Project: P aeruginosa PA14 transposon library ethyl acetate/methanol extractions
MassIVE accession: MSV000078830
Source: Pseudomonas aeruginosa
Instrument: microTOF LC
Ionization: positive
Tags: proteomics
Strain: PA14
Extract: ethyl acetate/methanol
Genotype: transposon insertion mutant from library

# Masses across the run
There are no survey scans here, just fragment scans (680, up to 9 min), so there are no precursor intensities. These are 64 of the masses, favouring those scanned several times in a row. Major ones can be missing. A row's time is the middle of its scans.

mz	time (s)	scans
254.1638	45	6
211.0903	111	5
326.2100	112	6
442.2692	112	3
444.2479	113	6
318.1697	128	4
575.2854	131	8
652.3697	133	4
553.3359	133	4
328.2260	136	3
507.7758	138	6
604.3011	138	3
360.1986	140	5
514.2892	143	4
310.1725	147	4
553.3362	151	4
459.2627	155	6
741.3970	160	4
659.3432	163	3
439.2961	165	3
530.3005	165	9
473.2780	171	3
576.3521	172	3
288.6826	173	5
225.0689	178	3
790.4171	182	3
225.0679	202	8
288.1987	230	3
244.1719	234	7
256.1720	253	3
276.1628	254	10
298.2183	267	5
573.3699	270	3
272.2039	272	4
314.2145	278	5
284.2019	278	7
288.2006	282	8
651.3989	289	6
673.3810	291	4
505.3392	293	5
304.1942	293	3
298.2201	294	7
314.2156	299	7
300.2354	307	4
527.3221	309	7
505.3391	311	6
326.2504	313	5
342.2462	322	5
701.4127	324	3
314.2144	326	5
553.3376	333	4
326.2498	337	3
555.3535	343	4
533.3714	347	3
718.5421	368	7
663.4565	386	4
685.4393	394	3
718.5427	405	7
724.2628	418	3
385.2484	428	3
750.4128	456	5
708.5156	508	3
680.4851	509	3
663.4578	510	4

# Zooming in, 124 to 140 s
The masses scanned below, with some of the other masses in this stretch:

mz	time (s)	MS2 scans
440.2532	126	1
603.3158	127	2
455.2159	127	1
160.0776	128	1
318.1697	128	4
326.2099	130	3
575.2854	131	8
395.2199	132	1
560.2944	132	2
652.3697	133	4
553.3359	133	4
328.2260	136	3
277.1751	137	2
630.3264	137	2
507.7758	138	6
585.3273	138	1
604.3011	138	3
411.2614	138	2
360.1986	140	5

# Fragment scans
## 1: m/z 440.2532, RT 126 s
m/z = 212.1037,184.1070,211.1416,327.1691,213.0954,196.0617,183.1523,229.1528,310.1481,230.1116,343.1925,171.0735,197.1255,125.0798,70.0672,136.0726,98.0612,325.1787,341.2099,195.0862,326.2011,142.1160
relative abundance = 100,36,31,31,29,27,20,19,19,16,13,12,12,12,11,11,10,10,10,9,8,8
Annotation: Likely formula C20H33N5O6 ([M+H]+, ion C20H34N5O6+). This scan alone may not settle the call. Estimated probability 0.88.
Structure candidates for C20H33N5O6 [M+H]+, most likely first: CCC(C)C(N)C(=O)N1CCCC1C(=O)NC(CC(N)=O)C(=O)N1CCCC1C(=O)O (in silico): 5%; CC(C)CC(N)C(=O)N1CCCC1C(=O)NC(CC(N)=O)C(=O)N1CCCC1C(=O)O (in silico): 5%; something else: 90%
Peaks: m/z 98.0612 C5H8NO+; m/z 136.0726 C3H10N3O3+; m/z 184.1070 C8H14N3O2+; m/z 197.1255 C5H17N4O4+; m/z 212.1037 C9H14N3O3+; m/z 229.1528 C11H21N2O3+; m/z 310.1481 C13H20N5O4+; m/z 341.2099 C17H29N2O5+ loss of C3H5N3O

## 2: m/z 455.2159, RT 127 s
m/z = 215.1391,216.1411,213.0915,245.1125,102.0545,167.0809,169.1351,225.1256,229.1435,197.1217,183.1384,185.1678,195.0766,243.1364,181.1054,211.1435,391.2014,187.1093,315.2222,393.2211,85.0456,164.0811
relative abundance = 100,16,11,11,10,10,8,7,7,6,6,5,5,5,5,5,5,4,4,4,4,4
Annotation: Likely formula C20H30N4O8 ([M+H]+, ion C20H31N4O8+). This scan alone may not settle the call. Estimated probability 0.79.
Structure candidates for C20H30N4O8 [M+H]+, most likely first: CC(C)C(NC(=O)C1CCCN1C(=O)C(CCC(=O)O)NC(=O)C1CCC(=O)N1)C(=O)O (in silico): 13%; something else: 87%
Peaks: m/z 102.0545 C4H8NO2+; m/z 167.0809 C8H11N2O2+; m/z 169.1351 C9H17N2O+; m/z 183.1384 C11H19O2+; m/z 195.0766 C9H11N2O3+; m/z 211.1435 C11H19N2O2+; m/z 213.0915 C14H13O2+; m/z 215.1391 C10H19N2O3+; m/z 245.1125 C10H17N2O5+; m/z 391.2014 C19H27N4O5+ loss of CH2O2 + H2O

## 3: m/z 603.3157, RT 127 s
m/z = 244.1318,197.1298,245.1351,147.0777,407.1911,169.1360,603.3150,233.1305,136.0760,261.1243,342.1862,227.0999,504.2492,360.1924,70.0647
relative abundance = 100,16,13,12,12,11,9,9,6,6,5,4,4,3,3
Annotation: [M+H]+ of C29H42N6O8; probably CC(C)C(N)C(=O)N1CCCC1C(=O)NC(Cc1ccc(O)cc1)C(=O)N1CCCC1C(=O)NC(CCC(N)=O)C(=O)O or a near isomer. Estimated probability 0.77.
Peaks: m/z 136.0760 C8H10NO+; m/z 147.0777 C5H11N2O3+; m/z 197.1298 C10H17N2O2+; m/z 342.1862 C12H28N3O8+; m/z 603.3150 precursor

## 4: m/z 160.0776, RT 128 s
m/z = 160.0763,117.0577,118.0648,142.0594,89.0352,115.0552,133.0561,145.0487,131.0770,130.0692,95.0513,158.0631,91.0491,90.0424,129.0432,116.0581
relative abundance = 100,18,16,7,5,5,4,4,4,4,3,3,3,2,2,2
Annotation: Tentative composition C10H10NO+.

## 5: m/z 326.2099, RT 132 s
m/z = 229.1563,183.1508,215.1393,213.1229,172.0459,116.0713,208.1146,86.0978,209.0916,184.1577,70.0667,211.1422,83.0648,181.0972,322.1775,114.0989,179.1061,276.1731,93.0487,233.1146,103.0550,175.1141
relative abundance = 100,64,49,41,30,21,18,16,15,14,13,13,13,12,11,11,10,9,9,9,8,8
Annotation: Tentative composition C16H28N3O4+. This scan alone may not settle the call. Estimated probability 0.71.
Structure candidates for C16H27N3O4 [M+H]+, most likely first: Pro-Ile-Pro, CCC(C)C(NC(=O)C1CCCN1)C(=O)N1CCCC1C(=O)O: 9%; Ile-Pro-Pro, CCC(C)C(N)C(=O)N1CCCC1C(=O)N1CCCC1C(=O)O: 8%; Pro-Leu-Pro, CC(C)CC(NC(=O)C1CCCN1)C(=O)N1CCCC1C(=O)O: 7%; Leu-Pro-Pro, CC(C)CC(N)C(=O)N1CCCC1C(=O)N1CCCC1C(=O)O: 5%; something else: 71%
Peaks: m/z 70.0667 C4H8N+; m/z 86.0978 C5H12N+; m/z 103.0550 C8H7+; m/z 116.0713 C5H10NO2+; m/z 179.1061 C11H15O2+; m/z 181.0972 C9H13N2O2+; m/z 183.1508 C10H19N2O+; m/z 209.0916 C10H13N2O3+; m/z 211.1422 C11H19N2O2+; m/z 213.1229 C10H17N2O3+; m/z 215.1393 C10H19N2O3+; m/z 229.1563 C11H21N2O3+ loss of C5H7NO; m/z 233.1146 C14H17O3+; m/z 276.1731 C15H22N3O2+

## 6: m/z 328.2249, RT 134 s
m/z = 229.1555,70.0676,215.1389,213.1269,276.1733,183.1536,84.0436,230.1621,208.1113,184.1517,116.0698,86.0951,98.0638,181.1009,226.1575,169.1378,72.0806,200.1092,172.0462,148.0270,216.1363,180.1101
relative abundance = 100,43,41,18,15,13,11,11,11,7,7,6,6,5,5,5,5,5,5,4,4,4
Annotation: Likely formula C16H29N3O4 ([M+H]+, ion C16H30N3O4+). Estimated probability 0.97.
Structure candidates for C16H29N3O4 [M+H]+, most likely first: Diprotin B, CC(C)CC(NC(=O)C1CCCN1C(=O)C(N)C(C)C)C(=O)O: 14%; CCC(C)C(NC(=O)C1CCCN1C(=O)C(N)C(C)C)C(=O)O: 10%; something else: 76%
Peaks: m/z 72.0806 C4H10N+; m/z 84.0436 C4H6NO+; m/z 86.0951 C5H12N+; m/z 116.0698 C5H10NO2+; m/z 181.1009 C14H13+; m/z 200.1092 C13H14NO+; m/z 213.1269 C15H17O+; m/z 215.1389 C10H19N2O3+; m/z 226.1575 C11H20N3O2+; m/z 229.1555 C11H21N2O3+ loss of C5H9NO; m/z 276.1733 C15H22N3O2+

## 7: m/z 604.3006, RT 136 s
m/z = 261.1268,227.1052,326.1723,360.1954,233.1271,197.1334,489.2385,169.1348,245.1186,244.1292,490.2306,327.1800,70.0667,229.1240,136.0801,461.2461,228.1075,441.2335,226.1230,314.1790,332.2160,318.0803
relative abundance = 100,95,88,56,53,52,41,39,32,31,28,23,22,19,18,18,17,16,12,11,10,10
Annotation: Likely formula C29H41N5O9 ([M+H]+, ion C29H42N5O9+). This scan alone may not settle the call. Estimated probability 0.81.
Structure candidates for C29H41N5O9 [M+H]+, most likely first: beta-casochemotide-1, CC(C)C(NC(=O)C1CCCN1C(=O)C(N)Cc1ccc(O)cc1)C(=O)NC(CCC(=O)O)C(=O)N1CCCC1C(=O)O: 39%; something else: 61%
Peaks: m/z 70.0667 C4H8N+; m/z 169.1348 C9H17N2O+; m/z 197.1334 C15H17+; m/z 226.1230 C15H16NO+; m/z 229.1240 C15H17O2+; m/z 244.1292 C10H18N3O4+; m/z 245.1186 C15H17O3+; m/z 261.1268 C19H17O+; m/z 489.2385 C24H33N4O7+

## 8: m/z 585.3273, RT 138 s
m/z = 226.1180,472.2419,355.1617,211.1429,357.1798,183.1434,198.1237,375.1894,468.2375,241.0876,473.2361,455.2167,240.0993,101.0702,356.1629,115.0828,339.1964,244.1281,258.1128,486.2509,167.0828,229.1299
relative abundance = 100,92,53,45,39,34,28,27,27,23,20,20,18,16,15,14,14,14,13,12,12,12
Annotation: Tentative composition C26H45N6O9+. This scan alone may not settle the call. Estimated probability 0.59.
Peaks: m/z 101.0702 C4H9N2O+; m/z 167.0828 C8H11N2O2+; m/z 198.1237 C9H16N3O2+; m/z 211.1429 C11H19N2O2+; m/z 226.1180 C10H16N3O3+; m/z 229.1299 C9H17N4O3+; m/z 244.1281 C10H18N3O4+; m/z 258.1128 C15H16NO3+; m/z 339.1964 C11H27N6O6+; m/z 355.1617 C15H23N4O6+; m/z 357.1798 C15H25N4O6+; m/z 468.2375 C22H34N3O8+; m/z 486.2509 C21H36N5O8+ loss of C5H9NO

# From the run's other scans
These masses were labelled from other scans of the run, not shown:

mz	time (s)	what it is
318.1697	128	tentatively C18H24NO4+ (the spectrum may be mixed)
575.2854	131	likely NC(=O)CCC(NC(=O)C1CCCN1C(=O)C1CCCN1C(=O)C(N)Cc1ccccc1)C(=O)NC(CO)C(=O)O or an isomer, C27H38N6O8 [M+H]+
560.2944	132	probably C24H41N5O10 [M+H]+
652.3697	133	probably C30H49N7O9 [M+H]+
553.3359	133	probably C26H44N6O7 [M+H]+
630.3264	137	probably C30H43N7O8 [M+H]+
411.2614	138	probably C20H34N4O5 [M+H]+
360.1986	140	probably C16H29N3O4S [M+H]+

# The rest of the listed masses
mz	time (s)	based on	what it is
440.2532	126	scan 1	probably C20H33N5O6 [M+H]+
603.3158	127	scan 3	likely CC(C)C(N)C(=O)N1CCCC1C(=O)NC(Cc1ccc(O)cc1)C(=O)N1CCCC1C(=O)NC(CCC(N)=O)C(=O)O or an isomer, C29H42N6O8 [M+H]+
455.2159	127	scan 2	probably C20H30N4O8 [M+H]+
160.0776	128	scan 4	tentatively C10H10NO+
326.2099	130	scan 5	tentatively C16H28N3O4+
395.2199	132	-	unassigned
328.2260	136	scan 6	probably C16H29N3O4 [M+H]+
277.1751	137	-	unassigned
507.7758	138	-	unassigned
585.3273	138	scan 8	tentatively C26H45N6O9+
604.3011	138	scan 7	probably C29H41N5O9 [M+H]+